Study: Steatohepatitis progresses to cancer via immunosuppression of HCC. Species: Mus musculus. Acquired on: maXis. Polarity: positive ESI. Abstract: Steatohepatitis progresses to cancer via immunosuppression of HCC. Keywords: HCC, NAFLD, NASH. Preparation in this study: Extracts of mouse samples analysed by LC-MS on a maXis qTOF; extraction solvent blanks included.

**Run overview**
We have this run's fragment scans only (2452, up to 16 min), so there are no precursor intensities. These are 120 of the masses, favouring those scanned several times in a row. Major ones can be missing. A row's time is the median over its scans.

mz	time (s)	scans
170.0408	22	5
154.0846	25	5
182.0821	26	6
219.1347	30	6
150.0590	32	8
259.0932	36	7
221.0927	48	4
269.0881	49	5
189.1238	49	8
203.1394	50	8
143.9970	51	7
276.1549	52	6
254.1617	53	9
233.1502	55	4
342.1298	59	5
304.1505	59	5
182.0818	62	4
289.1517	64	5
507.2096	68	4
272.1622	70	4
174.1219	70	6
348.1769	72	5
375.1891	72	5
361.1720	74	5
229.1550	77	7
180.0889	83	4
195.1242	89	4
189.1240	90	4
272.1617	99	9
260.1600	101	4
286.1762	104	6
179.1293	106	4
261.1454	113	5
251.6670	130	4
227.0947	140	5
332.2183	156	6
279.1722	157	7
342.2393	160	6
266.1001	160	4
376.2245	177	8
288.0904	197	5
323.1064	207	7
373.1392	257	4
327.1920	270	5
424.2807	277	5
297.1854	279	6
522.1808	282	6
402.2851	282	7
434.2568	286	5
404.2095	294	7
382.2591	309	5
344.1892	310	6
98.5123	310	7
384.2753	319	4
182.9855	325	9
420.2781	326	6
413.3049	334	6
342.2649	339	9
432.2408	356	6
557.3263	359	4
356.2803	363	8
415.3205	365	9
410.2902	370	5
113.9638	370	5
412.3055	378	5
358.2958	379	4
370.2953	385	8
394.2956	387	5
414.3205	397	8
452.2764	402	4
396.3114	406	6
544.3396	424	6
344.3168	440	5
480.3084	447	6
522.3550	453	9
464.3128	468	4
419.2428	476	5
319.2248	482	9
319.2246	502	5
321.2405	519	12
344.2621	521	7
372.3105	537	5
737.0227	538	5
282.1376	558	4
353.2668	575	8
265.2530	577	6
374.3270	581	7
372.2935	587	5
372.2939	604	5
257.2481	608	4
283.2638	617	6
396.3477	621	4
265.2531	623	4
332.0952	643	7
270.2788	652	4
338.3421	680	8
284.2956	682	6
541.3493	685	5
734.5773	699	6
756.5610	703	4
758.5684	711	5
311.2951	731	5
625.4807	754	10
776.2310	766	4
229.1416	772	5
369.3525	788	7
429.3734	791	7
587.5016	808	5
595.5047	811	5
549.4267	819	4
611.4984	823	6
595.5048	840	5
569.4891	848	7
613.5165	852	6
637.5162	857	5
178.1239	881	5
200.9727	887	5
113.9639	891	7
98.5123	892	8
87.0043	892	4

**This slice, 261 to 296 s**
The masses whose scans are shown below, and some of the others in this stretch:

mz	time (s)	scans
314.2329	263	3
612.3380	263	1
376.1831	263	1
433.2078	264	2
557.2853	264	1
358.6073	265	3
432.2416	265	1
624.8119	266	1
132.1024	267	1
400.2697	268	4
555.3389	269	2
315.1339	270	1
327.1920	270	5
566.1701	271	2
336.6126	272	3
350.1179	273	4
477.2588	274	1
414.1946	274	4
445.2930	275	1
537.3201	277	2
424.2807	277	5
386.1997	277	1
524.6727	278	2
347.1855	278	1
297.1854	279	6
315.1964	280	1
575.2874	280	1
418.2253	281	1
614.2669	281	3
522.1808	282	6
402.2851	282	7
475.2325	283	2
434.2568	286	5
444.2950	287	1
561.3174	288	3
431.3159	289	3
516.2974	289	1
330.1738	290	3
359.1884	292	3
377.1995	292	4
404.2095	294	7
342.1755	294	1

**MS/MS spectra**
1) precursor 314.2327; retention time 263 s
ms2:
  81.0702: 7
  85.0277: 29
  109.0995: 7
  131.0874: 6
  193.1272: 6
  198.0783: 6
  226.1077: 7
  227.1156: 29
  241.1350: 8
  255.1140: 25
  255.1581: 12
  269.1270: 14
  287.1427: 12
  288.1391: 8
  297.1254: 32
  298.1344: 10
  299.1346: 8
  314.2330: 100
Ion formula probably C17H32NO4+.

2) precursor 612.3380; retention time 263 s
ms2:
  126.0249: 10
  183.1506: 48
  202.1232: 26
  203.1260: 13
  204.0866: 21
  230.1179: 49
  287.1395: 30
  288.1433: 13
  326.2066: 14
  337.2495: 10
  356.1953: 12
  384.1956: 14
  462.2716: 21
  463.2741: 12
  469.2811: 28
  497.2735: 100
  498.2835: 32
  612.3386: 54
Ion C32H46N5O7+, likely [M+H]+ of C32H45N5O7; structure open. Estimated probability 0.90.
Fragment ions: 612.3386 = C32H46N5O7+ precursor; 497.2735 = C27H37N4O5+; 384.1956 = C21H26N3O4+; 287.1395 = C16H19N2O3+; 230.1179 = C14H16NO2+; 202.1232 = C13H16NO+; 183.1506 = C10H19N2O+

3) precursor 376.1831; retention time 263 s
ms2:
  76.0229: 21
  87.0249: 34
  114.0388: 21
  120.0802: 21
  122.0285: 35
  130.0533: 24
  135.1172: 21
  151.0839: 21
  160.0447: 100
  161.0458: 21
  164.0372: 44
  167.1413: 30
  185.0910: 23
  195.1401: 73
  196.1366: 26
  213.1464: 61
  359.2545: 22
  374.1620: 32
Low-mass fragments fit 135.1172 C10H15+.

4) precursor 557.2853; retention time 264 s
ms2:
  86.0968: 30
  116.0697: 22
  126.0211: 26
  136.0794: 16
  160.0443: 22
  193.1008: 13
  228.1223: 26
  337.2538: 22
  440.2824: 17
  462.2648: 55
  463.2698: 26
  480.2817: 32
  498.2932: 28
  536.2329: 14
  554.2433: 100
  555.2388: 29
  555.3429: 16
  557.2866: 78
Low-mass fragments fit 116.0697 C5H10NO2+, 86.0968 C5H12N+. Possible markers: 86.0968 (leucine or isoleucine immonium).

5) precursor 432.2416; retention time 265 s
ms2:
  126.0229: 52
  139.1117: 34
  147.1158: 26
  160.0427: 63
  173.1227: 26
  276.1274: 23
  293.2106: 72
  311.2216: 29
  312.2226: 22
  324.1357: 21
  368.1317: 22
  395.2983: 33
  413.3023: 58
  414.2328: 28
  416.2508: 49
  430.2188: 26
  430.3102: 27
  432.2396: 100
Mass differences fit H2O to 414.2328.

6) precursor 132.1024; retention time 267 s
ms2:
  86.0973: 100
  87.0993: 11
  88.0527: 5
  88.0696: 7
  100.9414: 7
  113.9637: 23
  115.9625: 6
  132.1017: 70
[M+H]+ of C6H13NO2; a weak lead is Leucine, CC(C)CC(N)C(=O)O or something close to it. Estimated probability 0.61. Class: Carboxylic acids and derivatives.
Fragment ions: 132.1017 = C6H14NO2+ precursor; 86.0973 = C5H12N+ (CH2O2 lost)

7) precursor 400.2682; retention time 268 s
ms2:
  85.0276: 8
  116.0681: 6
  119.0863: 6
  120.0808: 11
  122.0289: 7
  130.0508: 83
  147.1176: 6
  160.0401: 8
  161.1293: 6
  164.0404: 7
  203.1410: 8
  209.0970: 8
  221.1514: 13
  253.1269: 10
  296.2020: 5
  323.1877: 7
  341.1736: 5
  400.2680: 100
Ion formula probably C21H38NO6+. A better scan would help confirm this. Estimated probability 0.79.
Fragment ions: 400.2680 = C21H38NO6+ precursor; 323.1877 = C18H27O5+; 296.2020 = C20H26NO+; 221.1514 = C14H21O2+; 209.0970 = C15H13O+; 203.1410 = C14H19O+; 160.0401 = C9H6NO2+; 147.1176 = C11H15+; 130.0508 = C5H8NO3+; 120.0808 = C8H10N+; 119.0863 = C9H11+; 85.0276 = C4H5O2+

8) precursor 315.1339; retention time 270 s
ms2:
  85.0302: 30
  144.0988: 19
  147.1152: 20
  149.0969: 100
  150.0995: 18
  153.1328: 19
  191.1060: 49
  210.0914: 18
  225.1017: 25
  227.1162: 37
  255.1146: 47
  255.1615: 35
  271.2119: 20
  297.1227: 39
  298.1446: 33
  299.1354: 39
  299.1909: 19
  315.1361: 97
Ion C17H19N2O4+, likely [M+H]+ of C17H18N2O4; structure open. Estimated probability 0.87.
Chance of each structure for C17H18N2O4 [M+H]+: DMCM, CCc1c(C(=O)OC)ncc2[nH]c3cc(OC)c(OC)cc3c12 (0.07); C=CC1=C(C)C(=Cc2[nH]c(C=O)c(CCC(=O)O)c2C)NC1=O (0.04); not listed (0.89)
Fragment ions: 315.1361 = C17H19N2O4+ precursor; 297.1227 = C17H17N2O3+ (H2O lost); 255.1146 = C15H15N2O2+ (C2H4O2 lost); 227.1162 = C14H15N2O+ (C3H4O3 lost); 225.1017 = C14H13N2O+ (C3H6O3 lost); 210.0914 = C14H12NO+; 191.1060 = C12H15O2+; 149.0969 = C10H13O+; 147.1152 = C11H15+

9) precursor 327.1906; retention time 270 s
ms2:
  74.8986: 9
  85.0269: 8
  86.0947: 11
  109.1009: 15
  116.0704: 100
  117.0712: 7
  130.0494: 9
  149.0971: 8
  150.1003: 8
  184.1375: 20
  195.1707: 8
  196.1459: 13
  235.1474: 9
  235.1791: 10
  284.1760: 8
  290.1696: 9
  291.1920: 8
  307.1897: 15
Ion formula probably C16H27N2O5+. A better scan would help confirm this. Estimated probability 0.73.
Fragment ions: 235.1791 = C14H23N2O+ (C2H4O4 lost); 149.0971 = C10H13O+; 130.0494 = C5H8NO3+; 116.0704 = C5H10NO2+; 109.1009 = C8H13+; 85.0269 = C4H5O2+

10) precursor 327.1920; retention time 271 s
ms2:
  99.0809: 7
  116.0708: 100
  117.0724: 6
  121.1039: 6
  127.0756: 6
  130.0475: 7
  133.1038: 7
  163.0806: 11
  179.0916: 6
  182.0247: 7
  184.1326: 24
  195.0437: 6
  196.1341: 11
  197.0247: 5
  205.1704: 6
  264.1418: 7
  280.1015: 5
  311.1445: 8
Ion C16H27N2O5+, likely [M+H]+ of C16H26N2O5; structure open. A better scan would help confirm this. Estimated probability 0.76.
Fragment ions: 205.1704 = C13H21N2+; 196.1341 = C11H18NO2+; 184.1326 = C10H18NO2+; 179.0916 = C7H15O5+; 127.0756 = C7H11O2+; 116.0708 = C5H10NO2+; 99.0809 = C6H11O+

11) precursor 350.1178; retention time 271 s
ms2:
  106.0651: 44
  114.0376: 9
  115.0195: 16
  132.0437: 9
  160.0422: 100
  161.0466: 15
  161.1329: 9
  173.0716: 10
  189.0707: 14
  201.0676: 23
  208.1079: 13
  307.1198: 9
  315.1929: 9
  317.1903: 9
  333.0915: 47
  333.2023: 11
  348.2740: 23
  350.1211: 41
[M+H]+ of C16H19N3O4S; a weak lead is Ampicillin, CC1(C)SC2C(NC(=O)C(N)c3ccccc3)C(=O)N2C1C(=O)O or something close to it. Estimated probability 0.58.
Fragment ions: 350.1211 = C16H20N3O4S+ precursor; 333.0915 = C16H17N2O4S+ (NH3 lost); 208.1079 = C10H14N3O2+; 173.0716 = C10H9N2O+; 161.1329 = C12H17+; 160.0422 = C6H10NO2S+; 132.0437 = C8H6NO+; 114.0376 = C5H8NS+; 106.0651 = C7H8N+

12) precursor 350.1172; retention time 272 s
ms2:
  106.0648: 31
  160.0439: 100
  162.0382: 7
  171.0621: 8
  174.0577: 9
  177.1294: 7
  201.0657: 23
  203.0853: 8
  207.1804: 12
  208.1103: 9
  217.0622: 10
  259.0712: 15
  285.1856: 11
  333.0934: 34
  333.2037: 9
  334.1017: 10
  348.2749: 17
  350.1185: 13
Likely Ampicillin, CC1(C)SC2C(NC(=O)C(N)c3ccccc3)C(=O)N2C1C(=O)O or a close isomer (C16H19N3O4S, [M+H]+). Estimated probability 0.78.
Fragment ions: 350.1185 = C16H20N3O4S+ precursor; 333.0934 = C16H17N2O4S+ (NH3 lost); 259.0712 = C13H11N2O4+ (C3H9NS lost); 203.0853 = C8H15N2O2S+; 201.0657 = C11H9N2O2+; 174.0577 = C7H12NO2S+; 162.0382 = C9H8NS+; 160.0439 = C6H10NO2S+; 106.0648 = C7H8N+

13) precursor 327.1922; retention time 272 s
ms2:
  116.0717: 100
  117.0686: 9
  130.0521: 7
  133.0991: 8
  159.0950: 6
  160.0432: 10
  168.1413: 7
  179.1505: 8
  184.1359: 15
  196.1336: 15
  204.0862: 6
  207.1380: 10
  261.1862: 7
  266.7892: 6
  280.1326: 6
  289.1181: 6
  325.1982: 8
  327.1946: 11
Ion C16H27N2O5+, likely [M+H]+ of C16H26N2O5; structure open. A better scan would help confirm this. Estimated probability 0.76.
Fragment ions: 327.1946 = C16H27N2O5+ precursor; 207.1380 = C13H19O2+; 204.0862 = C8H14NO5+; 196.1336 = C11H18NO2+; 117.0686 = C9H9+; 116.0717 = C5H10NO2+

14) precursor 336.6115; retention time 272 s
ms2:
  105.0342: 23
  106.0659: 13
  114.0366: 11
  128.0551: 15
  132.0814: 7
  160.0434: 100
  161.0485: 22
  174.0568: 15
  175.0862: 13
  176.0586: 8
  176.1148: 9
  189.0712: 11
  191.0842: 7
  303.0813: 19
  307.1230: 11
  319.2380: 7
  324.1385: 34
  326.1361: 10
Low-mass fragments fit 132.0814 C9H10N+, 106.0659 C7H8N+.

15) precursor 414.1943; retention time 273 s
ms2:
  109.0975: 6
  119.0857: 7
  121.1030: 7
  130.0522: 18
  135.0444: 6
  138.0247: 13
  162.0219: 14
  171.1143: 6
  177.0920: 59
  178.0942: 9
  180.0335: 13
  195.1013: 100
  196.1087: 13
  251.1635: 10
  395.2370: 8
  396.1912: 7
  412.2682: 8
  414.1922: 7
Low-mass fragments fit 121.1030 C9H13+.

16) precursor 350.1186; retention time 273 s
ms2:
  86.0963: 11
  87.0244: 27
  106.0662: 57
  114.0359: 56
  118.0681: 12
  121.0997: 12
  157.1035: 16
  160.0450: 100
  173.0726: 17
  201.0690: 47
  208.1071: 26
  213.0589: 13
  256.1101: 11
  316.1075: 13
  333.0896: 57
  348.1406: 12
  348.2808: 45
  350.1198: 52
Ion formula probably C16H20N3O4S+. Estimated probability 0.62.
Fragment ions: 350.1198 = C16H20N3O4S+ precursor; 333.0896 = C16H17N2O4S+ (NH3 lost); 213.0589 = C10H13O3S+; 208.1071 = C10H14N3O2+; 201.0690 = C8H13N2O2S+; 121.0997 = C9H13+; 118.0681 = C5H12NS+; 114.0359 = C5H8NS+; 106.0662 = C7H8N+; 86.0963 = C5H12N+

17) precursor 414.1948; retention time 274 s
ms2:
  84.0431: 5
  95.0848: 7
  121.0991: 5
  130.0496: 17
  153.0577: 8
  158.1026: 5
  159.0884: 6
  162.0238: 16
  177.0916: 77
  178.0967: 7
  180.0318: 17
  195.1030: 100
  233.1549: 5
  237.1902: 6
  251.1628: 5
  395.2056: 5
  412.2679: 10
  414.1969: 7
Unknown.

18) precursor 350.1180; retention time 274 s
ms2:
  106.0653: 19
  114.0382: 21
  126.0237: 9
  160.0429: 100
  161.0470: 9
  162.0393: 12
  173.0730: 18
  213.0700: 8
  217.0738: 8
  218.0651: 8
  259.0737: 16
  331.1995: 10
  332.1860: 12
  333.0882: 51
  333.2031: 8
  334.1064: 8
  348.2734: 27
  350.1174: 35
[M+H]+ of C16H19N3O4S; a weak lead is Ampicillin, CC1(C)SC2C(NC(=O)C(N)c3ccccc3)C(=O)N2C1C(=O)O or something close to it. Estimated probability 0.58.
Fragment ions: 350.1174 = C16H20N3O4S+ precursor; 333.0882 = C16H17N2O4S+ (NH3 lost); 218.0651 = C12H12NOS+; 213.0700 = C9H13N2O2S+; 173.0730 = C7H13N2OS+; 160.0429 = C6H10NO2S+; 126.0237 = C2H8NO3S+; 114.0382 = C5H8NS+; 106.0653 = C7H8N+

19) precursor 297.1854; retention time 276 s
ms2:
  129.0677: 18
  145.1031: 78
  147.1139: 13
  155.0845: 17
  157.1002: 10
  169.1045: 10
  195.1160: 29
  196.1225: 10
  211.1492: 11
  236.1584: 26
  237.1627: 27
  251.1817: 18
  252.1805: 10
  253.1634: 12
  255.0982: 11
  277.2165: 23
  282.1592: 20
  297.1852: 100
Ion formula probably C20H25O2+.

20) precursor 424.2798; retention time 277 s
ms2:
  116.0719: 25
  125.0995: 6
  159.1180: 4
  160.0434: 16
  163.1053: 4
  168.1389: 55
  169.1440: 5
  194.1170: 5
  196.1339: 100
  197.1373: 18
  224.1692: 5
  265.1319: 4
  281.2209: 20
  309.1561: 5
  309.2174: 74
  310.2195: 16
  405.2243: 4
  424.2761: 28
Ion C22H38N3O5+, likely [M+H]+ of C22H37N3O5; structure open. Estimated probability 0.93.
Fragment ions: 424.2761 = C22H38N3O5+ precursor; 309.2174 = C17H29N2O3+; 281.2209 = C16H29N2O2+; 196.1339 = C11H18NO2+; 194.1170 = C11H16NO2+; 168.1389 = C10H18NO+; 159.1180 = C12H15+; 116.0719 = C5H10NO2+

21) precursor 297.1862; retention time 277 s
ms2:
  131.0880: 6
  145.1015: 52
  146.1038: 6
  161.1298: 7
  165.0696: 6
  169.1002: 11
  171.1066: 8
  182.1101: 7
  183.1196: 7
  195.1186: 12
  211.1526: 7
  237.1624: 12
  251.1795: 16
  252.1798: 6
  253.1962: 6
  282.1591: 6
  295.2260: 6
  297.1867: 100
Ion formula probably C20H25O2+. Estimated probability 0.73.
Chance of each structure: C=C(C)c1ccc2c(c1)CCC1C2(C)CCC(O)C1(C)C(=O)O as [M+H-H2O]+ (0.04); Cc1ccc2c(c1)CCC1C2CCC2(C)C(=O)CC(=O)CC12 as [M+H]+ (0.03); CC(C)(O)c1ccc2c(c1)C(O)CC1C(C)(C(=O)O)CCCC21C as [M+H-2H2O]+ (0.03); not listed (0.90)
Fragment ions: 297.1867 = C20H25O2+ precursor; 253.1962 = C19H25+ (CO2 lost); 251.1795 = C19H23+ (CH2O2 lost); 237.1624 = C18H21+ (C2H4O2 lost); 195.1186 = C15H15+; 169.1002 = C13H13+; 165.0696 = C13H9+; 145.1015 = C11H13+

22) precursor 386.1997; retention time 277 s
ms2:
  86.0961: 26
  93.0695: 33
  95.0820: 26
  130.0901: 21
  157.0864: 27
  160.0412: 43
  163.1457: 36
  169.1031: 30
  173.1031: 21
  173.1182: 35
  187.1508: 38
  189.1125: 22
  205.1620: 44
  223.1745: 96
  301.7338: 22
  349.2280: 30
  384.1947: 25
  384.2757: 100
Low-mass fragments fit 86.0961 C5H12N+. Possible markers: 86.0961 (leucine or isoleucine immonium).

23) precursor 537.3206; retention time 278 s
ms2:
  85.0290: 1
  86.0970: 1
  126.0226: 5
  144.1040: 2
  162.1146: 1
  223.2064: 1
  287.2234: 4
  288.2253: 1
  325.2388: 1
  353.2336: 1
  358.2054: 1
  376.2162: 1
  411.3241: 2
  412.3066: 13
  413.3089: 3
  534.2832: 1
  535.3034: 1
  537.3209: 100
Ion C25H49N2O8S+, likely [M+H]+ of C25H48N2O8S; structure open. Estimated probability 0.94.
Chance of each structure for C25H48N2O8S [M+H]+: C[N+](C)(C)CC(CC(=O)[O-])OC(=O)CCCCCCCCCCCCCCC(=O)NCCS(=O)(=O)O (in silico) (0.22); not listed (0.78)
Fragment ions: 537.3209 = C25H49N2O8S+ precursor; 412.3066 = C23H42NO5+; 411.3241 = C23H43N2O4+; 376.2162 = C18H34NO5S+; 358.2054 = C18H32NO4S+; 325.2388 = C19H33O4+; 287.2234 = C16H31O4+; 223.2064 = C15H27O+; 126.0226 = C2H8NO3S+; 86.0970 = C5H12N+; 85.0290 = C4H5O2+

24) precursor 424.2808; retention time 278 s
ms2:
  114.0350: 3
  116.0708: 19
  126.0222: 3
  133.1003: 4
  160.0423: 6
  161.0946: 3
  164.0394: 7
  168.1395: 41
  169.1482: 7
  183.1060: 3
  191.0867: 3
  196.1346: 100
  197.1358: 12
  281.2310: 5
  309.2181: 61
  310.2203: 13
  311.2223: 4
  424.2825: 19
Ion C22H38N3O5+, likely [M+H]+ of C22H37N3O5; structure open. Estimated probability 0.93.
Fragment ions: 424.2825 = C22H38N3O5+ precursor; 309.2181 = C17H29N2O3+; 196.1346 = C11H18NO2+; 168.1395 = C10H18NO+; 116.0708 = C5H10NO2+

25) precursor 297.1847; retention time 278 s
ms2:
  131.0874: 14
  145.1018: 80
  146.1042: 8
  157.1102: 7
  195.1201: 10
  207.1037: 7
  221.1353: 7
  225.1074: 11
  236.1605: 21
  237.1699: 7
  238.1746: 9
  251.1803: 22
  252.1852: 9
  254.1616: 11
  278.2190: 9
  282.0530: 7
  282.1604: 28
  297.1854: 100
Ion formula probably C20H25O2+. Estimated probability 0.87.
Fragment ions: 297.1854 = C20H25O2+ precursor; 251.1803 = C19H23+ (CH2O2 lost); 145.1018 = C11H13+

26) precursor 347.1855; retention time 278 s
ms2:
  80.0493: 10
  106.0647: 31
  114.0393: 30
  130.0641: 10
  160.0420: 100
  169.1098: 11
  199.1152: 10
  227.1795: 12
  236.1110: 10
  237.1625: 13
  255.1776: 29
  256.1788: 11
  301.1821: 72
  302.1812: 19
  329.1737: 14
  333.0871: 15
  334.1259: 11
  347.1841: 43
Composition C20H27O5+; not identified further. A better scan would help confirm this. Much of the strong signal is not assigned to this ion.

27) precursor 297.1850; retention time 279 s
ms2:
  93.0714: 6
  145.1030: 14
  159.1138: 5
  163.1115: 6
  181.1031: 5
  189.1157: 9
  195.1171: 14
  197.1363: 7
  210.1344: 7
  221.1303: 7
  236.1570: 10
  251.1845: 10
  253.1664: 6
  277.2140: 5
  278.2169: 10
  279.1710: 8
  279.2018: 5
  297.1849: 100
Low-mass fragments fit 93.0714 C7H9+.

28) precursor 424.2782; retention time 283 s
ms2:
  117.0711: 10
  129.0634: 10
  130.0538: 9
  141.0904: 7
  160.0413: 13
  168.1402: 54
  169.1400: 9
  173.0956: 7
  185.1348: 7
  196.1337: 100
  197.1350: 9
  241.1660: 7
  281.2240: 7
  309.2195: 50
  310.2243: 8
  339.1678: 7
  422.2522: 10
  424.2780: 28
Ion C22H38N3O5+, likely [M+H]+ of C22H37N3O5; structure open. A better scan would help confirm this. Estimated probability 0.90.
Fragment ions: 424.2780 = C22H38N3O5+ precursor; 309.2195 = C17H29N2O3+; 196.1337 = C11H18NO2+; 173.0956 = C12H13O+; 168.1402 = C10H18NO+; 141.0904 = C8H13O2+; 117.0711 = C9H9+

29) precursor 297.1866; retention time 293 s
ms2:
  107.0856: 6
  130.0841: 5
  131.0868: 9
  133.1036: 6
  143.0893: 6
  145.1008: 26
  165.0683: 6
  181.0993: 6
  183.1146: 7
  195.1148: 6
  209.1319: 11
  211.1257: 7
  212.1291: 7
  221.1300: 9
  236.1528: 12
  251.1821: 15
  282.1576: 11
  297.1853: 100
Ion formula probably C20H25O2+.

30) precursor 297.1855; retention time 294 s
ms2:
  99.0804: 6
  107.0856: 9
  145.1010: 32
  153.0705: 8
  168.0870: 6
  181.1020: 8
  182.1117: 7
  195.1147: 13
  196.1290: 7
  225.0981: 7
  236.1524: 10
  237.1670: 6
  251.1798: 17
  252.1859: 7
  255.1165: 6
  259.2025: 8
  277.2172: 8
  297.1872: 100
Mass differences fit CH2O2 to 251.1798.

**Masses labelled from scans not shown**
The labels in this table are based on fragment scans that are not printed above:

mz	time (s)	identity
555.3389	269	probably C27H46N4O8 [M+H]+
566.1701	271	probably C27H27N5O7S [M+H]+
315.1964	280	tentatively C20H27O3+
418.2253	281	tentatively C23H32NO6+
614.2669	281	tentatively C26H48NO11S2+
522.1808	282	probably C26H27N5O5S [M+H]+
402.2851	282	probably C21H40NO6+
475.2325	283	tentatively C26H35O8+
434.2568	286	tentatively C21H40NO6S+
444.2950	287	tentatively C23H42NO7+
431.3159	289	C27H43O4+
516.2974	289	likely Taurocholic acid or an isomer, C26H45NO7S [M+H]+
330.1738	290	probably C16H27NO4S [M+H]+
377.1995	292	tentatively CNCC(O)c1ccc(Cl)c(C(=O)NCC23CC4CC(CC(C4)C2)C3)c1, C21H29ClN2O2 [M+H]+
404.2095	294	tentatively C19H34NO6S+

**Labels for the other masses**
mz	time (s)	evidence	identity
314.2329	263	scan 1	tentatively C17H32NO4+
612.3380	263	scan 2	probably C32H45N5O7 [M+H]+
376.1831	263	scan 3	unlabelled
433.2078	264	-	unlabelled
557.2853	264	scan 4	unlabelled
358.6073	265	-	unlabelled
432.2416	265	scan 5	unlabelled
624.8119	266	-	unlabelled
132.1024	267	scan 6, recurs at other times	tentatively Leucine or an isomer, C6H13NO2 [M+H]+ (perhaps background, or a peak's tail)
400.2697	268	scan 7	tentatively C21H38NO6+
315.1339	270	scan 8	probably C17H18N2O4 [M+H]+
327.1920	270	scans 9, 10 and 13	probably C16H26N2O5 [M+H]+
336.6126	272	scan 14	unlabelled
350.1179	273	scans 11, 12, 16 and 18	likely Ampicillin or an isomer, C16H19N3O4S [M+H]+
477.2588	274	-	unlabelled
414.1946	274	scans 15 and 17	unlabelled
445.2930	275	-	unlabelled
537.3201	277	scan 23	probably C25H48N2O8S [M+H]+
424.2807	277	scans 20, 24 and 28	probably C22H37N3O5 [M+H]+
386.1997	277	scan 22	unlabelled
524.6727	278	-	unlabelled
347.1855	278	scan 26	probably C20H27O5+ (the spectrum may be mixed)
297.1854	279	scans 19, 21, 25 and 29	tentatively C20H25O2+
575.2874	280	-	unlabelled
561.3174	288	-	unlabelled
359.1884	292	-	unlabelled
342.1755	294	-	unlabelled